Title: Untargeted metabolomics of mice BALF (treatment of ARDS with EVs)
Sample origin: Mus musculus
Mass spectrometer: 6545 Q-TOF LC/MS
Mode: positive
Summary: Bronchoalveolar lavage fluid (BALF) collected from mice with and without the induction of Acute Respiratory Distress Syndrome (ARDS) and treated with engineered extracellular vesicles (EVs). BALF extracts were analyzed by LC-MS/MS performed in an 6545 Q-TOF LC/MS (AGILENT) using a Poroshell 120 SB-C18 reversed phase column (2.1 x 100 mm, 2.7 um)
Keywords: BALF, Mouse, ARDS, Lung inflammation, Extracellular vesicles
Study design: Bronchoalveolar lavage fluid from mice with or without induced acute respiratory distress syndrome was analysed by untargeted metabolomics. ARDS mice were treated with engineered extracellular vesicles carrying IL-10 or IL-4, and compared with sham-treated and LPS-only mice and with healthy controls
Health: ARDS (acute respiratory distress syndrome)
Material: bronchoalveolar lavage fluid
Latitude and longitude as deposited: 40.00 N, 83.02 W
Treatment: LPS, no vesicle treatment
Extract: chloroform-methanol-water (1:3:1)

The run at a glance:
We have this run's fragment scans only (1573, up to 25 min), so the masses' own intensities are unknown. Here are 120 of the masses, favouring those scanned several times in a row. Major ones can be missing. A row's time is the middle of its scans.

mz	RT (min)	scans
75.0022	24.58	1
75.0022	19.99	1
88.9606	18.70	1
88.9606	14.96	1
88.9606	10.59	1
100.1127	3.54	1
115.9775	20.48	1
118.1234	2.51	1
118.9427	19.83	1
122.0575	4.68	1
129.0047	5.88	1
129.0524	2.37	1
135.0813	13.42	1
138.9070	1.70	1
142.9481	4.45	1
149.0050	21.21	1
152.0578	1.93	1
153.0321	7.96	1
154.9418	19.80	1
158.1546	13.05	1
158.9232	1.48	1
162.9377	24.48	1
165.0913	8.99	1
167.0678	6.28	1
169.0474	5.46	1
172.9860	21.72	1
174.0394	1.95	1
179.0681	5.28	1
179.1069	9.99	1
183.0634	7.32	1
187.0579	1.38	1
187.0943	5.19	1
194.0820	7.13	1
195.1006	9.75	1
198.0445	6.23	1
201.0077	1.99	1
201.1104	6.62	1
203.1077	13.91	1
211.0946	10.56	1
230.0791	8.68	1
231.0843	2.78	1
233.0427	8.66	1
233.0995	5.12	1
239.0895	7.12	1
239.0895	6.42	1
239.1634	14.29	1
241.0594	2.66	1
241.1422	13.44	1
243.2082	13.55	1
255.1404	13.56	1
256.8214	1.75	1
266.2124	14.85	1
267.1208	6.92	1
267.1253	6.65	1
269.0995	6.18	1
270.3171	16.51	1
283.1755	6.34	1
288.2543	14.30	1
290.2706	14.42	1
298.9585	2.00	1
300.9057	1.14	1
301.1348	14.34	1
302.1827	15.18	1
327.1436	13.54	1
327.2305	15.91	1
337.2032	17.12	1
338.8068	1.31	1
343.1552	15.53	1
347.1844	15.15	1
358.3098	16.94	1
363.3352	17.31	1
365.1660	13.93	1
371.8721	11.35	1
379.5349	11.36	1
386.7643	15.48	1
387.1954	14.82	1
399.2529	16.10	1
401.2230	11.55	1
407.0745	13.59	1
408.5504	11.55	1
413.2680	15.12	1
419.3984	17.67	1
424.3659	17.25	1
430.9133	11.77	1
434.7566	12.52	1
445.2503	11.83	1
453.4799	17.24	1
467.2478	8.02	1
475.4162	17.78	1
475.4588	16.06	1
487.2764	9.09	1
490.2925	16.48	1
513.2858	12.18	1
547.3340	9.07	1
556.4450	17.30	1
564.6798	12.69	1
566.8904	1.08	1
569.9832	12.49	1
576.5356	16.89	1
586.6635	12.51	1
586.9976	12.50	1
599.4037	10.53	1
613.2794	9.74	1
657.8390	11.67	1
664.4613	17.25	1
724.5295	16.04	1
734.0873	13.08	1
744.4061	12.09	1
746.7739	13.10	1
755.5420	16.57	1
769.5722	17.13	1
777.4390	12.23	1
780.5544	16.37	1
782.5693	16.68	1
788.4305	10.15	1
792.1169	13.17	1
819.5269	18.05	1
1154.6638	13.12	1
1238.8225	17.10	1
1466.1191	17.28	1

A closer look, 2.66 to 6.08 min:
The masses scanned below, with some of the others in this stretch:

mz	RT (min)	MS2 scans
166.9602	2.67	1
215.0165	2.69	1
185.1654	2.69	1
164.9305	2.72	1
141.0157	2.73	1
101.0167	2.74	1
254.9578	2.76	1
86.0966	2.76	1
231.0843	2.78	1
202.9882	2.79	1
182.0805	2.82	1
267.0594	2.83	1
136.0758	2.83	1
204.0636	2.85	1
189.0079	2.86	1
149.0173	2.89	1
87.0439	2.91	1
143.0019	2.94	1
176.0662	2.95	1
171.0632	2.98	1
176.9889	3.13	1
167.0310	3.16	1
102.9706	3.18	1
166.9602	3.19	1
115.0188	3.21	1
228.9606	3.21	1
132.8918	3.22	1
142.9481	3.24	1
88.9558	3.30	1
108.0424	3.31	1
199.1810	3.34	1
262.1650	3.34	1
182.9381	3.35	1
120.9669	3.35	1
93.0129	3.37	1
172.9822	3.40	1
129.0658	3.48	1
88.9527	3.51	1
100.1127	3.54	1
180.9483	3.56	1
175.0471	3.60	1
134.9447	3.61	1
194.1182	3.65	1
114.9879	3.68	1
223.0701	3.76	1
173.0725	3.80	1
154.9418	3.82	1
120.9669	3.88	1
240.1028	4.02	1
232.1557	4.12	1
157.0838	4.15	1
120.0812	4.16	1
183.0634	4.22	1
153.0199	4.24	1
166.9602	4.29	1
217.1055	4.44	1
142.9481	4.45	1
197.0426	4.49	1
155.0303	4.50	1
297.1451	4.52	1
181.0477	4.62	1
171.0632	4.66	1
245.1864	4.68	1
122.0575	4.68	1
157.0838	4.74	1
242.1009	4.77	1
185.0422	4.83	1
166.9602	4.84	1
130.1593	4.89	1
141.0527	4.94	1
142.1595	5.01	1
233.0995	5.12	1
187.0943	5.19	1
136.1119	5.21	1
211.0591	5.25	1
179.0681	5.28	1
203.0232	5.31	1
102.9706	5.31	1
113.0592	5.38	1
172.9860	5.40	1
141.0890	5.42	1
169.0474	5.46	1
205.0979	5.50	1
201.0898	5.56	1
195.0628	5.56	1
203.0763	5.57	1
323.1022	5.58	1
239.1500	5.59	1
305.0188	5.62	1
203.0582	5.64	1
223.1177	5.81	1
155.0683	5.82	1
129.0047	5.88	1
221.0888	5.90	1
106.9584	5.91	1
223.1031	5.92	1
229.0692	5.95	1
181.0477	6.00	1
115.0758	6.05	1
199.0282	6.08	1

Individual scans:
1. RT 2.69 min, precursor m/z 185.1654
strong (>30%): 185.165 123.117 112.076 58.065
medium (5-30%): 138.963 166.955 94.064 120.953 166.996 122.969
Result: Composition C10H21N2O+; not identified further.
Annotated peaks: 58.065: C3H8N+ (loss of C7H13NO) | 112.076: C6H10NO+ (loss of C4H11N) | 123.117: C9H15+ (loss of CH6N2O) | 185.165: C10H21N2O+ precursor

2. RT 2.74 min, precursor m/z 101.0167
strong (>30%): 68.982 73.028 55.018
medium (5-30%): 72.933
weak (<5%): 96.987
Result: No formula scored well. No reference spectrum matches.

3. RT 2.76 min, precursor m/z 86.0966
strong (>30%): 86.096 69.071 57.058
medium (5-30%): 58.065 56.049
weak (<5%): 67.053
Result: C5H12N+; most likely C5H11N as [M+H]+. No structure assigned.
Annotated peaks: 56.049: C3H6N+ (loss of C2H6) | 58.065: C3H8N+ (loss of C2H4) | 69.071: C5H9+ (loss of NH3) | 86.096: C5H12N+ precursor

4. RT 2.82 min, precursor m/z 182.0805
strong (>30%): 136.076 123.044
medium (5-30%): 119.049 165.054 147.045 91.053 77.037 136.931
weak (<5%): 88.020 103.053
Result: [M+H]+, C9H11NO3, c1cc(CC(N)C(=O)O)ccc1O, Tyrosine [level 2].
Annotated peaks: 91.053: C7H7+ (loss of C2H5NO3) | 103.053: C8H7+ (loss of CH5NO3) | 119.049: C8H7O+ (loss of CH5NO2) | 123.044: C7H7O2+ (loss of C2H5NO) | 136.076: C8H10NO+ (loss of CH2O2) | 147.045: C9H7O2+ (loss of H2O + NH3) | 165.054: C9H9O3+ (loss of NH3)

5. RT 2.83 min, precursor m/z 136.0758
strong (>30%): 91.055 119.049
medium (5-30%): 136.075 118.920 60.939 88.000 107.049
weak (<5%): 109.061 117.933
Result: Composition C8H10NO+; not identified further. Possibly formed in the source.
Annotated peaks: 91.055: C7H7+ (loss of CH3NO) | 107.049: C7H7O+ (loss of CH3N) | 119.049: C8H7O+ (loss of NH3) | 136.075: C8H10NO+ precursor

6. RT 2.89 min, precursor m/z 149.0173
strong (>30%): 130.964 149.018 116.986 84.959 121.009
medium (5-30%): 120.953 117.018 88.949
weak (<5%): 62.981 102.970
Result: Reads as inorganic or metal-containing ion.

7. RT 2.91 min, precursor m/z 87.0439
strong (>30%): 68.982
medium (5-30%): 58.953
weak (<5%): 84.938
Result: Tentative composition C4H7O2+. A better scan would help confirm this. Some main peaks are unassigned, so the spectrum may be mixed.

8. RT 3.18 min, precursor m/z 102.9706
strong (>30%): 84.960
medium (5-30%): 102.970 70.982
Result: Reads as inorganic or metal-containing ion. A better scan would help confirm this.

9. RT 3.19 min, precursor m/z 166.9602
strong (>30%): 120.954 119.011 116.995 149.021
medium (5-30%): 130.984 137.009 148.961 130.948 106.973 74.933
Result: Losses from the precursor: HCl to 130.984, CH2O2 to 120.954. No formula scored well. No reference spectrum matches.

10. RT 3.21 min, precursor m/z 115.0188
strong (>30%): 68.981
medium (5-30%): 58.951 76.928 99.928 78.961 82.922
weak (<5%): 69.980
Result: Reads as inorganic or metal-containing ion.

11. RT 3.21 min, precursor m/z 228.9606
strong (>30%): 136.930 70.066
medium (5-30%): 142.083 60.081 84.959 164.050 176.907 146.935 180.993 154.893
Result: No formula scored well. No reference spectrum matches.

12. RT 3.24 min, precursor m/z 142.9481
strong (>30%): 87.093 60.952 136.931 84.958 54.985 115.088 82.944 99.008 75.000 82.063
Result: No formula scored well. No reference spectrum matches.

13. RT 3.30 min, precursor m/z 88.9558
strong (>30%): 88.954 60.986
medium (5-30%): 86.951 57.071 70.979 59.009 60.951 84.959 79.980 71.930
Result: Reads as inorganic or metal-containing ion.

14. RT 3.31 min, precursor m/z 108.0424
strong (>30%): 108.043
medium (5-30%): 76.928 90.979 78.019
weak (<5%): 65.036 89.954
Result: Tentative composition C4H7NNaO+.

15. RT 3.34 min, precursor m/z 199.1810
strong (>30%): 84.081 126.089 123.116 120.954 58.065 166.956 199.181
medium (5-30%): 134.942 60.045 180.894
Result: [M+H]+ of C11H22N2O; best candidate, uncertain: N-(2,2,6,6-tetramethylpiperidin-4-yl)acetamide, CC(=O)NC1CC(C)(C)NC(C)(C)C1.

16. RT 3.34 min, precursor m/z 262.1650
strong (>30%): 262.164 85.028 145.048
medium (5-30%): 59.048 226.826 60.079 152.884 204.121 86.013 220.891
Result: Composition C12H24NO5+; not identified further. A better scan would help confirm this.

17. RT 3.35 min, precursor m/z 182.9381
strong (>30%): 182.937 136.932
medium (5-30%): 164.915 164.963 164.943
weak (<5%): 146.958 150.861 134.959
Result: Reads as inorganic or metal-containing ion.

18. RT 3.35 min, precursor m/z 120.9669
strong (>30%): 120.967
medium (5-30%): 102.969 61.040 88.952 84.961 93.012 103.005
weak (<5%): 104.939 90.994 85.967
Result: Reads as inorganic or metal-containing ion.

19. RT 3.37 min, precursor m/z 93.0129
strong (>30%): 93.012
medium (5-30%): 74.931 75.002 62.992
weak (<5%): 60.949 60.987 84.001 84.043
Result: Losses from the precursor: H2O to 75.002, CH4O to 60.987. No formula scored well. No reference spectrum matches.

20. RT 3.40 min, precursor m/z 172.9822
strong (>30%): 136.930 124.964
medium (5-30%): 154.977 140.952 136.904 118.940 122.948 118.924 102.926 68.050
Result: Reads as inorganic or metal-containing ion.

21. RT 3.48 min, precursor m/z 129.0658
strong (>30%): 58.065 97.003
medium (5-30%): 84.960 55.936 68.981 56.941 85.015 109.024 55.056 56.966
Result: C5H9N2O2+; most likely C5H8N2O2 as [M+H]+. No structure assigned. Some main peaks are unassigned, so the spectrum may be mixed.

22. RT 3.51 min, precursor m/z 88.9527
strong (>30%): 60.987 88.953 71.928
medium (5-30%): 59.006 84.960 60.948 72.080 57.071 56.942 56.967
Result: Reads as inorganic or metal-containing ion.

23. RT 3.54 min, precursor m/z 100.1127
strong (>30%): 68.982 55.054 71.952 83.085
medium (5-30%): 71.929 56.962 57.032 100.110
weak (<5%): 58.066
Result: Composition C6H14N+; not identified further. Some main peaks are unassigned, so the spectrum may be mixed.

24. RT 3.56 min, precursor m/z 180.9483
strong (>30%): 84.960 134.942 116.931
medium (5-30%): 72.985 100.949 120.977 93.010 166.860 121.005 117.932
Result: Reads as inorganic or metal-containing ion.

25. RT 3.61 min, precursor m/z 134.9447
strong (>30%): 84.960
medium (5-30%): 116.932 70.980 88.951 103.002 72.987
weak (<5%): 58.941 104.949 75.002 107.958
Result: Reads as inorganic or metal-containing ion.

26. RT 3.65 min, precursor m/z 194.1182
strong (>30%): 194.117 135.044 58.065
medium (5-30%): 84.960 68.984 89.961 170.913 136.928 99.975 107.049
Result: Composition C11H16NO2+; not identified further.
Possible structures for C11H16NO2 [M]+ (probability): 0.52 (4-carboxyphenyl)methyl-trimethylazanium, C[N+](C)(C)Cc1ccc(C(=O)O)cc1 | 0.05 (3-carboxyphenyl)methyl-trimethylazanium, C[N+](C)(C)Cc1cccc(C(=O)O)c1 | 0.43 not listed
Annotated peaks: 58.065: C3H8N+ (loss of C8H8O2) | 107.049: C7H7O+ (loss of C4H9NO) | 135.044: C8H7O2+ (loss of C3H9N) | 194.117: C11H16NO2+ precursor

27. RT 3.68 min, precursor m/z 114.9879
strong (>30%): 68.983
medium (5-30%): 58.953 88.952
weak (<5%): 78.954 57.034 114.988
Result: Reads as inorganic or metal-containing ion.

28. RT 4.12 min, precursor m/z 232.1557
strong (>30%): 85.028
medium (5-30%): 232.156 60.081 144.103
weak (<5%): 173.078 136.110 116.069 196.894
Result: Composition C11H22NO4+; not identified further.
Annotated peaks: 60.081: C3H10N+ (loss of C8H12O4) | 85.028: C4H5O2+ (loss of C7H17NO2) | 144.103: C7H14NO2+ (loss of C4H8O2) | 232.156: C11H22NO4+ precursor

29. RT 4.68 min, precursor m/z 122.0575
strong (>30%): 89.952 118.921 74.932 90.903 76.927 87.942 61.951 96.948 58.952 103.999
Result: Tentative composition C5H9NNaO+. Another ion of the same compound would help confirm this. Some main peaks are unassigned, so the spectrum may be mixed.

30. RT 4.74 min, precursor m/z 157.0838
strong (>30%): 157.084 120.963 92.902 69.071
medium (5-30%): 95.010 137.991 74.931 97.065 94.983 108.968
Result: No formula scored well. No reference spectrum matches.

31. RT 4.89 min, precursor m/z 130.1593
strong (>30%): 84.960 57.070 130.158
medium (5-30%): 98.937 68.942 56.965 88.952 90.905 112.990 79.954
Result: Composition C8H20N+; not identified further. Some main peaks are unassigned, so the spectrum may be mixed.

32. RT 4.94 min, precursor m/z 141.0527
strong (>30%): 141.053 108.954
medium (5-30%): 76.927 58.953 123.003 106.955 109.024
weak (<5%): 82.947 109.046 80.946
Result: Tentative composition C5H10NaO3+.

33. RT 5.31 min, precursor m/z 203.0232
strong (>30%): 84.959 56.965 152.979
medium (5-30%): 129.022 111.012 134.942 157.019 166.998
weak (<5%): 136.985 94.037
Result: Reads as inorganic or metal-containing ion.

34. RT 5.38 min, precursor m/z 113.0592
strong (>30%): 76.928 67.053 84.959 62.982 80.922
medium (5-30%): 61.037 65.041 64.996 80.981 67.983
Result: Tentative composition C6H9O2+. A better scan would help confirm this. Some main peaks are unassigned, so the spectrum may be mixed.

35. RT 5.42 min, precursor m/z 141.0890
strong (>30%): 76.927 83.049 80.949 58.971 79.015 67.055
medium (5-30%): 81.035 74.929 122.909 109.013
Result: No formula scored well. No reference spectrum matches.

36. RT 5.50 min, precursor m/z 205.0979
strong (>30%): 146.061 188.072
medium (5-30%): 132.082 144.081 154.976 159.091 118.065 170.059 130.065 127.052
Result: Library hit: Tryptophan; C11H12N2O2; [M+H]+; NC(Cc1c[nH]c2ccccc12)C(=O)O. Could also be O=C(O)CNCc1c[nH]c2ccccc12.
Annotated peaks: 118.065: C8H8N+ (loss of C3H5NO2) | 130.065: C9H8N+ (loss of C2H5NO2) | 144.081: C10H10N+ (loss of CH3NO2) | 146.061: C9H8NO+ (loss of C2H5NO) | 159.091: C10H11N2+ (loss of CH2O2) | 170.059: C11H8NO+ (loss of H2O + NH3) | 188.072: C11H10NO2+ (loss of NH3)

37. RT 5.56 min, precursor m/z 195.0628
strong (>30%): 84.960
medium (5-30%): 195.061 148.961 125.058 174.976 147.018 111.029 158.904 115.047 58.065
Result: No formula scored well. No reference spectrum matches.

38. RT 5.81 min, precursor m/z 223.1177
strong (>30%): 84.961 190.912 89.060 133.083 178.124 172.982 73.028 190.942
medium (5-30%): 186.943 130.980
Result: Composition C9H19O6+; not identified further. A better scan would help confirm this. Some main peaks are unassigned, so the spectrum may be mixed.

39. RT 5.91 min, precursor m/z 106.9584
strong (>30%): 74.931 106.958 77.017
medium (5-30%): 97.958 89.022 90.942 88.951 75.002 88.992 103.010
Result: Losses from the precursor: CH4O to 74.931. No formula scored well. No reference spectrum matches.

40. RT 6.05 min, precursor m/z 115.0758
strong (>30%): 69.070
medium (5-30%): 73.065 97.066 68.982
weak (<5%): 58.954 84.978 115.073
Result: C6H11O2+; most likely C6H10O2 as [M+H]+. No structure assigned.
Possible structures for C6H10O2 [M+H]+ (probability): 0.38 Caprolactone, O=C1CCCCCO1 | 0.07 5-Hexanolide, CC1CCCC(=O)O1 | 0.05 Gamma-Caprolactone, CCC1CCC(=O)O1 | 0.50 not listed
Annotated peaks: 69.070: C5H9+ (loss of CH2O2) | 73.065: C4H9O+ (loss of C2H2O) | 97.066: C6H9O+ (loss of H2O)

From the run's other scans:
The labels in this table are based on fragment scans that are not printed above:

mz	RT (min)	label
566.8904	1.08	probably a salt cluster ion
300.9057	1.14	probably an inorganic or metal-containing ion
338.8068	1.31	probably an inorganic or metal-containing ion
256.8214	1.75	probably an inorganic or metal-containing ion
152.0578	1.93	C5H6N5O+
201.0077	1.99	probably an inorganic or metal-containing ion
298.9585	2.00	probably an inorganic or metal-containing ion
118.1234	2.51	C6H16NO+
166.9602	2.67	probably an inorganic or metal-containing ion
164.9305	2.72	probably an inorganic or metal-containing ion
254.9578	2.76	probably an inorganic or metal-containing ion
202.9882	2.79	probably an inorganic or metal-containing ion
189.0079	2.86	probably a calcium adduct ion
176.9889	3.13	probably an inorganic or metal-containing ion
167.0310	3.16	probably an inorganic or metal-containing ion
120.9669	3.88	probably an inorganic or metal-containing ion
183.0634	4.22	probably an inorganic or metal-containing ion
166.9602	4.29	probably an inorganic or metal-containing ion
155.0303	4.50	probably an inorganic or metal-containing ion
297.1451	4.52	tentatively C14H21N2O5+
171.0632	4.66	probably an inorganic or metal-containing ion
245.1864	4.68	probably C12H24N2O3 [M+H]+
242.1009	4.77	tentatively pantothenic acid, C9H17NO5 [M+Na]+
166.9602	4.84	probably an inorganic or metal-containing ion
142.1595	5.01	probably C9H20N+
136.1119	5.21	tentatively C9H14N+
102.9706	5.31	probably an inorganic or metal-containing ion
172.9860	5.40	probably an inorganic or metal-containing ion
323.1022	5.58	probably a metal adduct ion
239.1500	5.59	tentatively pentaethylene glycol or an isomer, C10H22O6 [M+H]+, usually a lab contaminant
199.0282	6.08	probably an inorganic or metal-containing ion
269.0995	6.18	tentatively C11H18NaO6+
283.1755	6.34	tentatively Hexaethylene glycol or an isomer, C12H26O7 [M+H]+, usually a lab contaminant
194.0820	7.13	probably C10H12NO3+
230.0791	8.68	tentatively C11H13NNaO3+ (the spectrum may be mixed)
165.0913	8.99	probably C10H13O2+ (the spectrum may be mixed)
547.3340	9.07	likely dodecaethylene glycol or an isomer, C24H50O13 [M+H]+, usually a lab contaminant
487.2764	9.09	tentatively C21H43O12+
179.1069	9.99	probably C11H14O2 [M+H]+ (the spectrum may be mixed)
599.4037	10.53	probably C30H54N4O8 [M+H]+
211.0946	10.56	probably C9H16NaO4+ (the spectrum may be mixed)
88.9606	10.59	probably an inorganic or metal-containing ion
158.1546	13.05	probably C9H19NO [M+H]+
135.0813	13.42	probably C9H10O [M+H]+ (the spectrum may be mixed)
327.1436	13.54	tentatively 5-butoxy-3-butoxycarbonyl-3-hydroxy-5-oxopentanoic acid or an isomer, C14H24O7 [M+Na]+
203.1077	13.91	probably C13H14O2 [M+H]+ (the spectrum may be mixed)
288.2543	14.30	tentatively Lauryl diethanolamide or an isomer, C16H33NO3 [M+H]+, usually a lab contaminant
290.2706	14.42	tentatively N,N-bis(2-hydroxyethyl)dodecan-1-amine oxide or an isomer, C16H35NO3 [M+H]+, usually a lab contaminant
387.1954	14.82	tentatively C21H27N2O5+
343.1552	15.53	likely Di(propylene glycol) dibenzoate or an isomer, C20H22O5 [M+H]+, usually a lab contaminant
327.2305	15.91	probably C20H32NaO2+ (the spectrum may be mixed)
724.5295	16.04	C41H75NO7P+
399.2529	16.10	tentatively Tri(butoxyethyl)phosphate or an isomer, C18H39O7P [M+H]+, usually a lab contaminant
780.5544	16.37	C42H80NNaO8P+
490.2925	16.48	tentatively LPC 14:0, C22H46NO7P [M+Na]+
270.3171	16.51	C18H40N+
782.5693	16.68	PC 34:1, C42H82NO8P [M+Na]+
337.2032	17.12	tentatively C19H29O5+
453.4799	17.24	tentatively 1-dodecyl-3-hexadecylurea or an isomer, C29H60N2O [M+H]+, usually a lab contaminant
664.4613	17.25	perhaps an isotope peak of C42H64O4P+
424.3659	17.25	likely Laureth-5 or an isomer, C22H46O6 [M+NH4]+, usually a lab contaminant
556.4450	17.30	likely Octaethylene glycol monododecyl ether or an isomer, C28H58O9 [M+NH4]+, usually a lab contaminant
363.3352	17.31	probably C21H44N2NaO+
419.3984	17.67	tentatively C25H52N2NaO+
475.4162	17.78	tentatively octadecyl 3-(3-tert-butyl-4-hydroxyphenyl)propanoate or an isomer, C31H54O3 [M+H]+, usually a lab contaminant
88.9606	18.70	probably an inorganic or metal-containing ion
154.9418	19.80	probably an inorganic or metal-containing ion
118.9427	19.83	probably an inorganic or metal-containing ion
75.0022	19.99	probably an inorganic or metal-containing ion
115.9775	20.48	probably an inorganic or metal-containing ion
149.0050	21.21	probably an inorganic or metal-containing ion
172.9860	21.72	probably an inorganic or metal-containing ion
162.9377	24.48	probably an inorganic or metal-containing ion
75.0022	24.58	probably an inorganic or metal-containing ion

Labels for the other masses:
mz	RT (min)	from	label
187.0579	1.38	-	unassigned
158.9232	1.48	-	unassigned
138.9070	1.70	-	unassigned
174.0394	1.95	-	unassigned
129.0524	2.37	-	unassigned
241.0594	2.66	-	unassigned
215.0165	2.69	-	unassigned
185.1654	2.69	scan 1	C10H21N2O+
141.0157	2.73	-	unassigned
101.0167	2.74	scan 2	unassigned
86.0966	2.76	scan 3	probably C5H11N [M+H]+
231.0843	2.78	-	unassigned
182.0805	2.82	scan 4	putatively Tyrosine, C9H11NO3 [M+H]+
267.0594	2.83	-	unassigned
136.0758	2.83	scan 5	C8H10NO+
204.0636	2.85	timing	probably [M+Na]+ of the molecule that gives 182.0805 (putatively Tyrosine)
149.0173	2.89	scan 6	probably an inorganic or metal-containing ion
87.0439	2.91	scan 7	tentatively C4H7O2+ (the spectrum may be mixed)
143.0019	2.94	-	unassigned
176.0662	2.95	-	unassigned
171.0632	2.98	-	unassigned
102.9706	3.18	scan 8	probably an inorganic or metal-containing ion
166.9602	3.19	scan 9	unassigned
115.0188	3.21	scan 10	probably an inorganic or metal-containing ion
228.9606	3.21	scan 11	unassigned
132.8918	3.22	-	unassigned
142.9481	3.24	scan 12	unassigned
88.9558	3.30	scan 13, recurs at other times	probably an inorganic or metal-containing ion (perhaps background, or a peak's tail)
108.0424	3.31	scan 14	tentatively C4H7NNaO+
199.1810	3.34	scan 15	tentatively N-(2,2,6,6-tetramethylpiperidin-4-yl)acetamide, C11H22N2O [M+H]+, usually a lab contaminant
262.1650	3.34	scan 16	probably C12H24NO5+
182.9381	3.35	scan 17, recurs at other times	probably an inorganic or metal-containing ion (perhaps background, or a peak's tail)
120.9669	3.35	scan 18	probably an inorganic or metal-containing ion
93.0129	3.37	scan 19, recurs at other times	unassigned (perhaps background, or a peak's tail)
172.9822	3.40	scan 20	probably an inorganic or metal-containing ion
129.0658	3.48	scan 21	probably C5H8N2O2 [M+H]+ (the spectrum may be mixed)
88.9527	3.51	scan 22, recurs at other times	probably an inorganic or metal-containing ion (perhaps background, or a peak's tail)
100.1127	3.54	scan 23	probably C6H14N+ (the spectrum may be mixed)
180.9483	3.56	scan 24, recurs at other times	probably an inorganic or metal-containing ion (perhaps background, or a peak's tail)
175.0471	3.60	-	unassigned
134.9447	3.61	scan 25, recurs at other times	probably an inorganic or metal-containing ion (perhaps background, or a peak's tail)
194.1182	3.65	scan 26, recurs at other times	C11H16NO2+ (perhaps background, or a peak's tail)
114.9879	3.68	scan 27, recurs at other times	probably an inorganic or metal-containing ion (perhaps background, or a peak's tail)
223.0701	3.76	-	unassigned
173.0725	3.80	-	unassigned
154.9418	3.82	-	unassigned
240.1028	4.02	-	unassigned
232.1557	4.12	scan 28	C11H22NO4+
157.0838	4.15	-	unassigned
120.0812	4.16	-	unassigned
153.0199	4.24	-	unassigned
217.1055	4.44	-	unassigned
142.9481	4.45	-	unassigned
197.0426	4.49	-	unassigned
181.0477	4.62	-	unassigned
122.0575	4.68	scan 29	tentatively C5H9NNaO+ (the spectrum may be mixed)
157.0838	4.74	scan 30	unassigned
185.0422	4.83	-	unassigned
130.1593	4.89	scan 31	probably C8H20N+ (the spectrum may be mixed)
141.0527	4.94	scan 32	tentatively C5H10NaO3+
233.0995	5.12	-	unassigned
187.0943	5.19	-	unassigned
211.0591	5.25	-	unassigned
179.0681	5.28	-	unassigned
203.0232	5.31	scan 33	probably an inorganic or metal-containing ion
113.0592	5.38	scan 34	tentatively C6H9O2+ (the spectrum may be mixed)
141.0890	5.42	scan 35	unassigned
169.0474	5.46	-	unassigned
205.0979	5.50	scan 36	putatively Tryptophan or an isomer, C11H12N2O2 [M+H]+
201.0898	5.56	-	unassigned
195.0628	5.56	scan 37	unassigned
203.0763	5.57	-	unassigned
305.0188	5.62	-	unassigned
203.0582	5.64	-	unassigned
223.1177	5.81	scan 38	probably C9H19O6+ (the spectrum may be mixed)
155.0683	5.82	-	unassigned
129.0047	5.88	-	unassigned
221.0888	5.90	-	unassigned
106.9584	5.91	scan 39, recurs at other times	unassigned (perhaps background, or a peak's tail)
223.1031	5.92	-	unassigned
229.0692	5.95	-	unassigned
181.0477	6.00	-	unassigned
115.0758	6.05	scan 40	probably C6H10O2 [M+H]+
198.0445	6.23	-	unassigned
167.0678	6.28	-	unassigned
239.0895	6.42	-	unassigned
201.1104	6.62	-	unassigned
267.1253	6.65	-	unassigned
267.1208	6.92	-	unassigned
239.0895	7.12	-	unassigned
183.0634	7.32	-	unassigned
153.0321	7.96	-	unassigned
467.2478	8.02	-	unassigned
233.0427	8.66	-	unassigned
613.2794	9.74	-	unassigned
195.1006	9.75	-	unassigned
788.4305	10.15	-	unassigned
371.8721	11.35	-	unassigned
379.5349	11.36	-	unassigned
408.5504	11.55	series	probably a PEG-type polymer or detergent, one of a series with steps of C2H4O
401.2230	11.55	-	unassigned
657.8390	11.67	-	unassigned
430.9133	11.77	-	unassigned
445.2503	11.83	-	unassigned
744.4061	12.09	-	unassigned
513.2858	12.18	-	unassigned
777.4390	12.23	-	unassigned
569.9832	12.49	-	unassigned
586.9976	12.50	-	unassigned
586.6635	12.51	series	probably a PEG-type polymer or detergent, one of a series with steps of C2H4O
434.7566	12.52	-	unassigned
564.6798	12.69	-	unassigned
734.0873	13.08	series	probably a PEG-type polymer or detergent, one of a series with steps of C2H4O
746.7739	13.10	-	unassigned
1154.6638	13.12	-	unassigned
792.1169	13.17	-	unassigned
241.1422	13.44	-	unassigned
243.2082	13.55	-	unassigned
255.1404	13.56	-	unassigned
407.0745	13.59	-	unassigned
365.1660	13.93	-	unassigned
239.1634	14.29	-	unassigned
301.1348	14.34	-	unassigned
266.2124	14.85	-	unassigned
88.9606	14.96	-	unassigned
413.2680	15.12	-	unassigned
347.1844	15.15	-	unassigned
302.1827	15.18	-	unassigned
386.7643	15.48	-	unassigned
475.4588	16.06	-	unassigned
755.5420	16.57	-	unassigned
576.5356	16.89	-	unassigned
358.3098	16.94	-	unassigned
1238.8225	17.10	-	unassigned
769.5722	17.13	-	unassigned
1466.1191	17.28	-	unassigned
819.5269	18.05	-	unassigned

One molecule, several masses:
- At 2.82 min, 2 masses probably come from one molecule, putatively Tyrosine (C9H11NO3): 182.0805 [M+H]+ and 204.0636 [M+Na]+.